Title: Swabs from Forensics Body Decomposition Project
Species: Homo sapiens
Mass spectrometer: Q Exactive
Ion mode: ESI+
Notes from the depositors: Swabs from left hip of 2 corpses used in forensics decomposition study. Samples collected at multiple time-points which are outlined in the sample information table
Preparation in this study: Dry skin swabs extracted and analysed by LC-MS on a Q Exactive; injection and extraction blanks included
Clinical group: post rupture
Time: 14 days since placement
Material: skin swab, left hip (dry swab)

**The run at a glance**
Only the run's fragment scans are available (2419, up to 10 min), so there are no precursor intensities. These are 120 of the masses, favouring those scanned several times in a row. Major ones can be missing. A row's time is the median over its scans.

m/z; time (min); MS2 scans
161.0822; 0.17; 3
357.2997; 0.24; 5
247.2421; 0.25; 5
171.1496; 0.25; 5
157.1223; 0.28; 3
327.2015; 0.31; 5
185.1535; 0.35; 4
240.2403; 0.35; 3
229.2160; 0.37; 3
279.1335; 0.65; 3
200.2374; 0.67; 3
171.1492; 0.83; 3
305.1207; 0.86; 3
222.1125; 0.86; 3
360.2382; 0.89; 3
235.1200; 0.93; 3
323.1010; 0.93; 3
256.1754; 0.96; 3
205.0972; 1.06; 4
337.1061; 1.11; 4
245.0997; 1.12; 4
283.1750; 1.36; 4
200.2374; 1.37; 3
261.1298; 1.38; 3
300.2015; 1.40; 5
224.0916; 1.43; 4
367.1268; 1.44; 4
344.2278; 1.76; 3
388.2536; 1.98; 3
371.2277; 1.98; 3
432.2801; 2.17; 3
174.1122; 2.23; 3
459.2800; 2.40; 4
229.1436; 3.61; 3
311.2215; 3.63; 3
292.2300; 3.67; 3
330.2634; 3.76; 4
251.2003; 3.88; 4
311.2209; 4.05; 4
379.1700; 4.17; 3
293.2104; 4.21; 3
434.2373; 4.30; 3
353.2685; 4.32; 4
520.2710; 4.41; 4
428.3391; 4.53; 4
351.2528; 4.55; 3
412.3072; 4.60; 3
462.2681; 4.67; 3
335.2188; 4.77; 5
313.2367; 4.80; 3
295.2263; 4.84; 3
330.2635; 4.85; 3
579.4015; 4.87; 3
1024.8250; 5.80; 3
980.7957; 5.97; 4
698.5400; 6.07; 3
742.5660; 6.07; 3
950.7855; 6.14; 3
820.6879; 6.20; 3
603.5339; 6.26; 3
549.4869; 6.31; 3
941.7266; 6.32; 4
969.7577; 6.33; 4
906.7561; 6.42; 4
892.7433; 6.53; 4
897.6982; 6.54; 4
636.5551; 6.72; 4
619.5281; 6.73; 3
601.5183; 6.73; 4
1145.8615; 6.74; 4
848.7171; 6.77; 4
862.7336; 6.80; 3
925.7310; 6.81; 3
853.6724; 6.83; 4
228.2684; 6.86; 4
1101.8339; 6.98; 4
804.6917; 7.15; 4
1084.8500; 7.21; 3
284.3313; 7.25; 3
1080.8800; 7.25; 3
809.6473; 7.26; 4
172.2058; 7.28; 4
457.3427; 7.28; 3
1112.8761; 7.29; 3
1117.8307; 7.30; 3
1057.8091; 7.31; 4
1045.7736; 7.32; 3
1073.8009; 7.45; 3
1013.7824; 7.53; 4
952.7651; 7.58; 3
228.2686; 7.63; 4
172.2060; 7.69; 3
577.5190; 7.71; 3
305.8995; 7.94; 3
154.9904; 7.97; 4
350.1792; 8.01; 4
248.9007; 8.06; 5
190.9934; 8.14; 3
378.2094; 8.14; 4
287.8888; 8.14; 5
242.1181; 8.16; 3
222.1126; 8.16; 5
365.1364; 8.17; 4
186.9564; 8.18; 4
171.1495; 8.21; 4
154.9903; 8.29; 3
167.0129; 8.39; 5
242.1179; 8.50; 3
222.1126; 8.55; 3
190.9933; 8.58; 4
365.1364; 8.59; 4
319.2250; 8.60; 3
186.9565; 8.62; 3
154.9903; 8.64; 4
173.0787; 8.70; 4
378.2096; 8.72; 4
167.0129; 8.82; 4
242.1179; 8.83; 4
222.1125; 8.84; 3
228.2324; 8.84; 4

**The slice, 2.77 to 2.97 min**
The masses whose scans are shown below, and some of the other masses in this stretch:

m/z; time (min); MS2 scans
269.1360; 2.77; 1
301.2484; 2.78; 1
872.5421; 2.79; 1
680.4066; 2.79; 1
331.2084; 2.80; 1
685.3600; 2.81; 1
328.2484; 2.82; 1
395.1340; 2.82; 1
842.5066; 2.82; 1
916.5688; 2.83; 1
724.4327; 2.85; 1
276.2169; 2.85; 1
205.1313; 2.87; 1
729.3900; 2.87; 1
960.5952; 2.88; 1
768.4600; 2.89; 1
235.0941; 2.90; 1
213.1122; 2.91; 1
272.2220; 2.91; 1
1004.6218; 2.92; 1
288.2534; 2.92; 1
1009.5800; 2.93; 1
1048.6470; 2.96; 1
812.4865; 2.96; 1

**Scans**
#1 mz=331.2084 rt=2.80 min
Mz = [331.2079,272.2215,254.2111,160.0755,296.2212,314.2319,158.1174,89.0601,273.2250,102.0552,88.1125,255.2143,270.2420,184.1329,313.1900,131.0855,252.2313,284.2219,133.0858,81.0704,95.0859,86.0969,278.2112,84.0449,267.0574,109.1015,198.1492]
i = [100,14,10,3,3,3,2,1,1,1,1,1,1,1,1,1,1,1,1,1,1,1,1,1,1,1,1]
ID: Composition C15H32NaO6+; not identified further. This ion alone may not settle the call.

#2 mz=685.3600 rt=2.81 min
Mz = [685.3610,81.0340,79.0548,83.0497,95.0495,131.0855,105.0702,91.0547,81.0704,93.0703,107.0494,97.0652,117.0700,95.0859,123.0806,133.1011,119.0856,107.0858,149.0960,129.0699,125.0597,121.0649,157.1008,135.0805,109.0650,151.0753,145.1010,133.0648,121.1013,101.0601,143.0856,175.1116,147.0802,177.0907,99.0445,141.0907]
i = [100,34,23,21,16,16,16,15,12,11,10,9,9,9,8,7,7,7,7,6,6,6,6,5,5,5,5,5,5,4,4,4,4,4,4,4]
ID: Low-mass fragments fit 157.1008 C12H13+, 145.1010 C11H13+, 143.0856 C11H11+, 131.0855 C10H11+, 129.0699 C10H9+, 119.0856 C9H11+, 117.0700 C9H9+, 109.0650 C7H9O+, 107.0858 C8H11+, 107.0494 C7H7O+, 105.0702 C8H9+, 101.0601 C5H9O2+, 99.0445 C5H7O2+, 97.0652 C6H9O+, 95.0859 C7H11+, 95.0495 C6H7O+, 93.0703 C7H9+, 91.0547 C7H7+, 83.0497 C5H7O+, 81.0704 C6H9+, 81.0340 C5H5O+, 79.0548 C6H7+. Formula candidates: C31H57O16+ 0.25; C38H53O11+ 0.16.

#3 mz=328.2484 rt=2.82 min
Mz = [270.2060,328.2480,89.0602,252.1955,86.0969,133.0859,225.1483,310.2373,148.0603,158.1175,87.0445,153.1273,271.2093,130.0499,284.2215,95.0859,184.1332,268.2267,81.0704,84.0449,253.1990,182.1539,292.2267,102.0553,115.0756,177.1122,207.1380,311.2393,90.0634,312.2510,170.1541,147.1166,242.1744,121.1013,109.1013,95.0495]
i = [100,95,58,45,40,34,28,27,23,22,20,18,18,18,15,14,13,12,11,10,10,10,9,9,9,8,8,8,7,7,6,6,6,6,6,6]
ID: Composition C18H34NO4+; not identified further. (p = 0.99).
Peaks: 81.0704 C6H9+ | 84.0449 C4H6NO+ | 86.0969 C5H12N+ | 87.0445 C4H7O2+ | 95.0495 C6H7O+ | 95.0859 C7H11+ | 102.0553 C4H8NO2+ | 109.1013 C8H13+ | 115.0756 C6H11O2+ | 130.0499 C5H8NO3+ | 147.1166 C11H15+ | 148.0603 C5H10NO4+ | 153.1273 C10H17O+ | 158.1175 C8H16NO2+ | 170.1541 C10H20NO+ | 182.1539 C11H20NO+ | 184.1332 C10H18NO2+ | 225.1483 C13H21O3+ | 242.1744 C13H24NO3+ | 252.1955 C15H26NO2+ | 268.2267 C16H30NO2+ | 270.2060 C15H28NO3+ | 284.2215 C16H30NO3+ | 292.2267 C18H30NO2+ | 310.2373 C18H32NO3+ | 328.2480 C18H34NO4+ (precursor)

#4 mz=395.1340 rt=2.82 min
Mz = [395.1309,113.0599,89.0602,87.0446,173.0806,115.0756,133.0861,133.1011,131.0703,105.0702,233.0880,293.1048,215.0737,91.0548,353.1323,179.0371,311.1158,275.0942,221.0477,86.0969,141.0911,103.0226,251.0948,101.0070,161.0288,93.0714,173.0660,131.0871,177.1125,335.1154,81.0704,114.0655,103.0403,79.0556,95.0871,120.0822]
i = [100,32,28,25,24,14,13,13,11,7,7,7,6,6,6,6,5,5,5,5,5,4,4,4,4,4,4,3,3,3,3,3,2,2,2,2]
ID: Low-mass fragments fit 115.0756 C6H11O2+, 113.0599 C6H9O2+, 105.0702 C8H9+, 91.0548 C7H7+, 89.0602 C4H9O2+, 87.0446 C4H7O2+, 86.0969 C5H12N+, 81.0704 C6H9+. Formula candidates: C20H19N4O5+ 0.32.

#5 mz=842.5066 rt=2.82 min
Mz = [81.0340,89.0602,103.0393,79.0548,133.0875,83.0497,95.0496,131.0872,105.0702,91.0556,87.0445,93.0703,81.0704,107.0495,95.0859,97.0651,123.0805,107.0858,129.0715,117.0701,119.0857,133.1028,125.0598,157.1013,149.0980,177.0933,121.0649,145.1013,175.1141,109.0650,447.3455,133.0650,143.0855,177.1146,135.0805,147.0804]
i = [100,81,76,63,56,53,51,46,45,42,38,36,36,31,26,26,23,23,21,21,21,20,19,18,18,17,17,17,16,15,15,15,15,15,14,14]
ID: Low-mass fragments fit 157.1013 C12H13+, 145.1013 C11H13+, 143.0855 C11H11+, 119.0857 C9H11+, 117.0701 C9H9+, 109.0650 C7H9O+, 107.0858 C8H11+, 107.0495 C7H7O+, 105.0702 C8H9+, 103.0393 C4H7O3+, 97.0651 C6H9O+, 95.0859 C7H11+, 95.0496 C6H7O+, 93.0703 C7H9+, 89.0602 C4H9O2+, 87.0445 C4H7O2+, 83.0497 C5H7O+, 81.0704 C6H9+, 81.0340 C5H5O+, 79.0548 C6H7+. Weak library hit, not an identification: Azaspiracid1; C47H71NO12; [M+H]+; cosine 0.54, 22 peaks.

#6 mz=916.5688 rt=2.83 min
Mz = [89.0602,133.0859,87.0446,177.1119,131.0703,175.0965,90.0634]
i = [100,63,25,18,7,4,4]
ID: Likely OCCOCCOCCOCCOCCOCCOCCOCCOCCOCCOCCOCCOCCOCCOCCOCCOCCOCCOCCOCCO (C40H82O21, [M+NH4]+). (p = 0.77). Class: Organooxygen compounds.
Peaks: 87.0446 C4H7O2+ | 89.0602 C4H9O2+ from *CCOCCO | 131.0703 C6H11O3+ | 175.0965 C8H15O4+ | 177.1119 C8H17O4+ from *CCOCCOCCOCCO
Possible structures for C40H82O21 [M+NH4]+ (probability): OCCOCCOCCOCCOCCOCCOCCOCCOCCOCCOCCOCCOCCOCCOCCOCCOCCOCCOCCOCCO 77% | something else 23%

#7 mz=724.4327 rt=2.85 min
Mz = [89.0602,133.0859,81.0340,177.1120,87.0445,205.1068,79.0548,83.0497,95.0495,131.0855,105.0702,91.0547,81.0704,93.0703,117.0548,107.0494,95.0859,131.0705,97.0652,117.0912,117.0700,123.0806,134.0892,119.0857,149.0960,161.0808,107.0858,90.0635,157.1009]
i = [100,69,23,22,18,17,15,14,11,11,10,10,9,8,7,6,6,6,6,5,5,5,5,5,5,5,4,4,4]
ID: C31H66NO17+; most likely C31H62O17 as [M+NH4]+. No structure assigned. A better scan would help confirm this. (p = 0.77).
Peaks: 79.0548 C6H7+ | 81.0340 C5H5O+ | 81.0704 C6H9+ | 83.0497 C5H7O+ | 87.0445 C4H7O2+ | 89.0602 C4H9O2+ | 91.0547 C7H7+ | 93.0703 C7H9+ | 95.0495 C6H7O+ | 95.0859 C7H11+ | 97.0652 C6H9O+ | 105.0702 C8H9+ | 107.0494 C7H7O+ | 107.0858 C8H11+ | 117.0548 C5H9O3+ | 117.0700 C9H9+ | 117.0912 C6H13O2+ | 119.0857 C9H11+ | 123.0806 C8H11O+ | 131.0705 C6H11O3+ | 131.0855 C10H11+ | 149.0960 C10H13O+ | 157.1009 C12H13+ | 161.0808 C7H13O4+ | 177.1120 C8H17O4+ | 205.1068 C9H17O5+
Possible structures for C31H62O17 [M+NH4]+ (probability): O=C(O)CCOCCOCCOCCOCCOCCOCCOCCOCCOCCOCCOCCOCCOCCOCCO 22% | COC(=O)COCCOCCOCCOCCOCCOCCOCCOCCOCCOCCOCCOCCOCCOCCO 14% | something else 64%

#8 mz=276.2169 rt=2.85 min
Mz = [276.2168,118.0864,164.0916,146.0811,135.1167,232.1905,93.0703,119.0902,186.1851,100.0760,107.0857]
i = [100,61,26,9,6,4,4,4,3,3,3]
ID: C14H30NO4+; most likely C14H30NO4 as [M]+. No structure assigned. (p = 0.90).
Peaks: 93.0703 C7H9+ | 100.0760 C5H10NO+ | 107.0857 C8H11+ | 118.0864 C5H12NO2+ | 135.1167 C10H15+ | 146.0811 C6H12NO3+ | 164.0916 C6H14NO4+ | 186.1851 C11H24NO+ | 232.1905 C12H26NO3+ | 276.2168 C14H30NO4+ (precursor)
Possible structures for C14H30NO4 [M]+ (probability): CCCCCCCC[N+](CCO)(CCO)CC(=O)O (in silico) 22% | something else 78%

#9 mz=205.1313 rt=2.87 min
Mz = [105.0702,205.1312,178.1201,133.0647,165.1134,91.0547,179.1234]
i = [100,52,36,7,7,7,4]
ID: C10H18N2NaO+; most likely C10H18N2O as [M+Na]+. No structure assigned. This ion alone may not settle the call. (p = 0.89).
Peaks: 91.0547 C7H7+ | 105.0702 C8H9+ | 178.1201 C9H17NNaO+ | 205.1312 C10H18N2NaO+ (precursor)

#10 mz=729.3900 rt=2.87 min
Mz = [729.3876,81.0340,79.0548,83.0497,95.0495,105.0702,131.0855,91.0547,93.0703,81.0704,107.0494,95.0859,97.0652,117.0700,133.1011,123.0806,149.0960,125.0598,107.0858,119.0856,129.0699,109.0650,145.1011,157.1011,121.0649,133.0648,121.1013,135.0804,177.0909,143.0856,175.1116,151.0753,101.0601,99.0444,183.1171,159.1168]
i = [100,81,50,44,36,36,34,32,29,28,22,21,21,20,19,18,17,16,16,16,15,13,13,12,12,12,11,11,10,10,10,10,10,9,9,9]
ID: Appears at about the same time as scan 7, and the two masses fit one molecule, C31H62O17, as [M+NH4]+ there and [M+Na]+ here. From this scan alone: Formula candidates: C33H61O17+ 0.73. Top candidate: [M+H]+ of C33H60O17. Assuming C33H61O17+: fragments: 183.1171 C14H15+, 177.0909 C11H13O2+, 175.1116 C12H15O+, 159.1168 C12H15+, 157.1011 C12H13+, 151.0753 C9H11O2+, 149.0960 C10H13O+, 145.1011 C11H13+, 143.0856 C11H11+, 135.0804 C9H11O+, 133.0648 C9H9O+, 131.0855 C10H11+, 129.0699 C10H9+, 125.0598 C7H9O2+, 123.0806 C8H11O+, 121.0649 C8H9O+, 119.0856 C9H11+, 117.0700 C9H9+, 109.0650 C7H9O+, 107.0858 C8H11+, 107.0494 C7H7O+, 105.0702 C8H9+, 101.0601 C5H9O2+, 99.0444 C5H7O2+, 97.0652 C6H9O+, 95.0859 C7H11+, 95.0495 C6H7O+, 93.0703 C7H9+, 91.0547 C7H7+, 83.0497 C5H7O+, 81.0704 C6H9+, 81.0340 C5H5O+, 79.0548 C6H7+.

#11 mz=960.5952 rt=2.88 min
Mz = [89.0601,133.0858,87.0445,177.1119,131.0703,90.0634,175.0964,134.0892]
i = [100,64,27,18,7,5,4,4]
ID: Likely OCCOCCOCCOCCOCCOCCOCCOCCOCCOCCOCCOCCOCCOCCOCCOCCOCCOCCOCCOCCOCCO (C42H86O22, [M+NH4]+). A better scan would help confirm this. (p = 0.72).
Peaks: 87.0445 C4H7O2+ | 89.0601 C4H9O2+ from *CCOCCO | 131.0703 C6H11O3+ | 175.0964 C8H15O4+ | 177.1119 C8H17O4+ from *CCOCCOCCOCCO
Possible structures for C42H86O22 [M+NH4]+ (probability): OCCOCCOCCOCCOCCOCCOCCOCCOCCOCCOCCOCCOCCOCCOCCOCCOCCOCCOCCOCCOCCO 72% | something else 28%

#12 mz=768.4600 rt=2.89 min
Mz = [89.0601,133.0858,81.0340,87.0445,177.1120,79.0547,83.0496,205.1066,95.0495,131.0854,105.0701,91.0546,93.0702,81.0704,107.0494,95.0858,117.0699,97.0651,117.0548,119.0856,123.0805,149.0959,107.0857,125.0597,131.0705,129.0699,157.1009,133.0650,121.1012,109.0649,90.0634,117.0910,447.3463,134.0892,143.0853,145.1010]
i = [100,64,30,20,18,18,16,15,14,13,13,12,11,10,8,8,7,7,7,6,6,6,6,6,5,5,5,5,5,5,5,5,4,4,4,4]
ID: Best ion formula, uncertain: C33H70NO18+. A better scan would help confirm this. (p = 0.68).
Peaks: 79.0547 C6H7+ | 81.0340 C5H5O+ | 81.0704 C6H9+ | 83.0496 C5H7O+ | 87.0445 C4H7O2+ | 89.0601 C4H9O2+ | 91.0546 C7H7+ | 93.0702 C7H9+ | 95.0495 C6H7O+ | 95.0858 C7H11+ | 97.0651 C6H9O+ | 105.0701 C8H9+ | 107.0494 C7H7O+ | 107.0857 C8H11+ | 109.0649 C7H9O+ | 117.0548 C5H9O3+ | 117.0699 C9H9+ | 117.0910 C6H13O2+ | 119.0856 C9H11+ | 123.0805 C8H11O+ | 125.0597 C7H9O2+ | 129.0699 C10H9+ | 131.0705 C6H11O3+ | 131.0854 C10H11+ | 133.0650 C9H9O+ | 143.0853 C11H11+ | 145.1010 C11H13+ | 149.0959 C10H13O+ | 157.1009 C12H13+ | 177.1120 C8H17O4+ | 205.1066 C9H17O5+
Possible structures for C33H66O18 [M+NH4]+ (probability): O=C(O)CCOCCOCCOCCOCCOCCOCCOCCOCCOCCOCCOCCOCCOCCOCCOCCO 11% | COC(=O)COCCOCCOCCOCCOCCOCCOCCOCCOCCOCCOCCOCCOCCOCCOCCO 9% | something else 80%

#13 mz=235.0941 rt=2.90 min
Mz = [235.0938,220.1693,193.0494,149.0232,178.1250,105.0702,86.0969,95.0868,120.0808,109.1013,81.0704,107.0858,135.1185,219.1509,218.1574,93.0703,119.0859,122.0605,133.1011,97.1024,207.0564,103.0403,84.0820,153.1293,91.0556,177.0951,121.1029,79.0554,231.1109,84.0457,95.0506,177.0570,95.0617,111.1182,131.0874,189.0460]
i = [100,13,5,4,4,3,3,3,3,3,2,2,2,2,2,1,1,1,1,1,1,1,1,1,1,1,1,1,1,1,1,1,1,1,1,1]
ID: Low-mass fragments fit 119.0859 C9H11+, 109.1013 C8H13+, 107.0858 C8H11+, 105.0702 C8H9+, 93.0703 C7H9+, 86.0969 C5H12N+, 81.0704 C6H9+.

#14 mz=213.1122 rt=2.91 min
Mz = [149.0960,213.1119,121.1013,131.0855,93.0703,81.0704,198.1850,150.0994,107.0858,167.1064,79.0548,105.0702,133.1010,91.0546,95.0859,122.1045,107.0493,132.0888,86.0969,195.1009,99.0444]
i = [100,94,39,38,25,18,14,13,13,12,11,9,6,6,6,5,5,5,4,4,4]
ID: C11H17O4+; most likely C11H16O4 as [M+H]+. No structure assigned. (p = 0.81).
Peaks: 79.0548 C6H7+ | 81.0704 C6H9+ | 91.0546 C7H7+ | 93.0703 C7H9+ | 95.0859 C7H11+ | 99.0444 C5H7O2+ | 105.0702 C8H9+ | 107.0493 C7H7O+ | 107.0858 C8H11+ | 131.0855 C10H11+ | 149.0960 C10H13O+ | 167.1064 C10H15O2+ | 195.1009 C11H15O3+ | 213.1119 C11H17O4+ (precursor)

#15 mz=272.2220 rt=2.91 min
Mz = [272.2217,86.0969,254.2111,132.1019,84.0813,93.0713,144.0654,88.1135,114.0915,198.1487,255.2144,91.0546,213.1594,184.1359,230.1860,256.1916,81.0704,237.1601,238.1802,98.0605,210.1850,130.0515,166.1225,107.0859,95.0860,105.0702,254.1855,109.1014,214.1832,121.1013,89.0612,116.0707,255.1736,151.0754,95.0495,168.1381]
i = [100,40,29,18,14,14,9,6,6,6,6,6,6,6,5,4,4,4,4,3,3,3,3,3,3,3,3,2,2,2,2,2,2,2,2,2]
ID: C15H30NO3+; most likely C15H29NO3 as [M+H]+. No structure assigned. (p = 0.76).
Peaks: 81.0704 C6H9+ | 84.0813 C5H10N+ | 86.0969 C5H12N+ | 91.0546 C7H7+ | 95.0495 C6H7O+ | 95.0860 C7H11+ | 98.0605 C5H8NO+ | 105.0702 C8H9+ | 107.0859 C8H11+ | 109.1014 C8H13+ | 114.0915 C6H12NO+ | 116.0707 C5H10NO2+ | 132.1019 C6H14NO2+ | 144.0654 C6H10NO3+ | 168.1381 C10H18NO+ | 198.1487 C11H20NO2+ | 210.1850 C13H24NO+ | 238.1802 C14H24NO2+ | 254.2111 C15H28NO2+ | 256.1916 C14H26NO3+ | 272.2217 C15H30NO3+ (precursor)

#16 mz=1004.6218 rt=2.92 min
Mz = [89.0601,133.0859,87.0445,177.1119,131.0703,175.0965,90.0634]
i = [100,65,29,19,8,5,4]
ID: Likely OCCOCCOCCOCCOCCOCCOCCOCCOCCOCCOCCOCCOCCOCCOCCOCCOCCOCCOCCOCCOCCOCCO (C44H90O23, [M+NH4]+). (p = 0.74). Class: Organooxygen compounds.
Peaks: 87.0445 C4H7O2+ | 89.0601 C4H9O2+ from *CCOCCO | 131.0703 C6H11O3+ | 175.0965 C8H15O4+ | 177.1119 C8H17O4+ from *CCOCCOCCOCCO
Possible structures for C44H90O23 [M+NH4]+ (probability): OCCOCCOCCOCCOCCOCCOCCOCCOCCOCCOCCOCCOCCOCCOCCOCCOCCOCCOCCOCCOCCOCCO 74% | something else 26%

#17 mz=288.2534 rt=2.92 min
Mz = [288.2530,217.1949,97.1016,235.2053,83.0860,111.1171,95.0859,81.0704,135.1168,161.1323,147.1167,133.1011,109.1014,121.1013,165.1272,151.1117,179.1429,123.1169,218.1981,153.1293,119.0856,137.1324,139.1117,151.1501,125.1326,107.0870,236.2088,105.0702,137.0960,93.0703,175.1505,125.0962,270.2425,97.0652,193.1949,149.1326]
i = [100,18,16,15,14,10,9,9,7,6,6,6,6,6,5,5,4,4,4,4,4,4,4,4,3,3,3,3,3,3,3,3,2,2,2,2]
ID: C16H34NO3+; most likely C16H30O3 as [M+NH4]+. No structure assigned. (p = 0.93).
Peaks: 81.0704 C6H9+ | 83.0860 C6H11+ | 93.0703 C7H9+ | 95.0859 C7H11+ | 97.0652 C6H9O+ | 97.1016 C7H13+ | 105.0702 C8H9+ | 109.1014 C8H13+ | 111.1171 C8H15+ | 119.0856 C9H11+ | 123.1169 C9H15+ | 125.0962 C8H13O+ | 125.1326 C9H17+ | 135.1168 C10H15+ | 137.0960 C9H13O+ | 137.1324 C10H17+ | 139.1117 C9H15O+ | 147.1167 C11H15+ | 149.1326 C11H17+ | 151.1117 C10H15O+ | 193.1949 C14H25+ | 217.1949 C16H25+ | 235.2053 C16H27O+ | 270.2425 C16H32NO2+ | 288.2530 C16H34NO3+ (precursor)

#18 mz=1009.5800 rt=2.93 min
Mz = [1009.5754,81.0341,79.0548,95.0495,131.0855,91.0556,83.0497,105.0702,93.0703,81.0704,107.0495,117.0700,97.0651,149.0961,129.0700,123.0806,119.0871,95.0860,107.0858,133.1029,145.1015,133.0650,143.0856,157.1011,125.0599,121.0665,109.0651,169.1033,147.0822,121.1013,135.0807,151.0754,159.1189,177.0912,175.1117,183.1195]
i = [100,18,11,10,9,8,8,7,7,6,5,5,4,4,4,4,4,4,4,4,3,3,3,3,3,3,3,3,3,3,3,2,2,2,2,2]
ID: Comes out with scan 16, and the two masses fit one molecule, C44H90O23, as [M+NH4]+ there and [M+Na]+ here. Tentatively OCCOCCOCCOCCOCCOCCOCCOCCOCCOCCOCCOCCOCCOCCOCCOCCOCCOCCOCCOCCOCCOCCO (C44H90O23, [M+Na]+). This ion alone may not settle the call. (p = 0.68).
Peaks: 79.0548 C6H7+ | 81.0341 C5H5O+ | 81.0704 C6H9+ | 83.0497 C5H7O+ | 93.0703 C7H9+ | 95.0495 C6H7O+ | 95.0860 C7H11+ | 97.0651 C6H9O+ | 105.0702 C8H9+ | 107.0495 C7H7O+ | 107.0858 C8H11+ | 109.0651 C7H9O+ | 117.0700 C9H9+ | 123.0806 C8H11O+ | 125.0599 C7H9O2+ | 129.0700 C10H9+ | 131.0855 C10H11+ | 133.0650 C9H9O+ | 135.0807 C9H11O+ | 143.0856 C11H11+ | 145.1015 C11H13+ | 149.0961 C10H13O+ | 151.0754 C9H11O2+ | 157.1011 C12H13+ | 175.1117 C12H15O+ | 177.0912 C11H13O2+ | 1009.5754 C44H90NaO23+ (precursor)

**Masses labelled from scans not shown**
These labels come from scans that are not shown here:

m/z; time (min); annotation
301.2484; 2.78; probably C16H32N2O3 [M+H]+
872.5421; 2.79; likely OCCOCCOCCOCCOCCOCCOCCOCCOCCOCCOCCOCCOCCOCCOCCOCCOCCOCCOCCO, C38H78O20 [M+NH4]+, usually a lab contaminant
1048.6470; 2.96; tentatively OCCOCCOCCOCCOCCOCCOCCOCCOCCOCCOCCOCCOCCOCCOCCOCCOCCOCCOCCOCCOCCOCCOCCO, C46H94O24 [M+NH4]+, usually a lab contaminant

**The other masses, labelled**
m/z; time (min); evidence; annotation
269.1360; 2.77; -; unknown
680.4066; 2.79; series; probably a PEG-type polymer or detergent, one of a series with steps of C2H4O
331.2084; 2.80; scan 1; probably C15H32NaO6+
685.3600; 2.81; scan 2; unknown
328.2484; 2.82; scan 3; C18H34NO4+
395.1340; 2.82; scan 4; unknown
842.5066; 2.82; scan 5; unknown
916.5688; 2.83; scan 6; likely OCCOCCOCCOCCOCCOCCOCCOCCOCCOCCOCCOCCOCCOCCOCCOCCOCCOCCOCCOCCO, C40H82O21 [M+NH4]+, usually a lab contaminant
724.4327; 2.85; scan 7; probably C31H62O17 [M+NH4]+, in a PEG-type series, so probably a contaminant
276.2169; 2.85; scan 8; probably C14H30NO4 [M]+
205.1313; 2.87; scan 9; probably C10H18N2O [M+Na]+
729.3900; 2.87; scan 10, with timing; probably [M+Na]+ of the molecule that gives 724.4327 (C31H62O17), in a PEG-type series, so probably a contaminant
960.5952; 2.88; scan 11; likely OCCOCCOCCOCCOCCOCCOCCOCCOCCOCCOCCOCCOCCOCCOCCOCCOCCOCCOCCOCCOCCO, C42H86O22 [M+NH4]+, usually a lab contaminant
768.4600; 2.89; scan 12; tentatively C33H70NO18+, in a PEG-type series, so probably a contaminant
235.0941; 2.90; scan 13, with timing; probably [M+Na]+ of the molecule that gives 213.1122 (C11H16O4)
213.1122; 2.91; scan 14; probably C11H16O4 [M+H]+
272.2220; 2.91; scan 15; probably C15H29NO3 [M+H]+
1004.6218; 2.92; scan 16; likely OCCOCCOCCOCCOCCOCCOCCOCCOCCOCCOCCOCCOCCOCCOCCOCCOCCOCCOCCOCCOCCOCCO, C44H90O23 [M+NH4]+, usually a lab contaminant
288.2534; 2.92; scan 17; probably C16H30O3 [M+NH4]+
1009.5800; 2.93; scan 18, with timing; probably [M+Na]+ of the molecule that gives 1004.6218 (C44H90O23), usually a lab contaminant
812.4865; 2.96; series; probably a PEG-type polymer or detergent, one of a series with steps of C2H4O

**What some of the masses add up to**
- At 2.85 min, 2 masses probably come from one molecule, C31H62O17, in a PEG-type series, so probably a contaminant: 724.4327 [M+NH4]+ and 729.3900 [M+Na]+.
- At 2.91 min, 2 masses probably come from one molecule, C11H16O4: 213.1122 [M+H]+ and 235.0941 [M+Na]+.
- At 2.92 min, 2 masses probably come from one molecule, likely OCCOCCOCCOCCOCCOCCOCCOCCOCCOCCOCCOCCOCCOCCOCCOCCOCCOCCOCCOCCOCCOCCO (C44H90O23), usually a lab contaminant: 1004.6218 [M+NH4]+ and 1009.5800 [M+Na]+.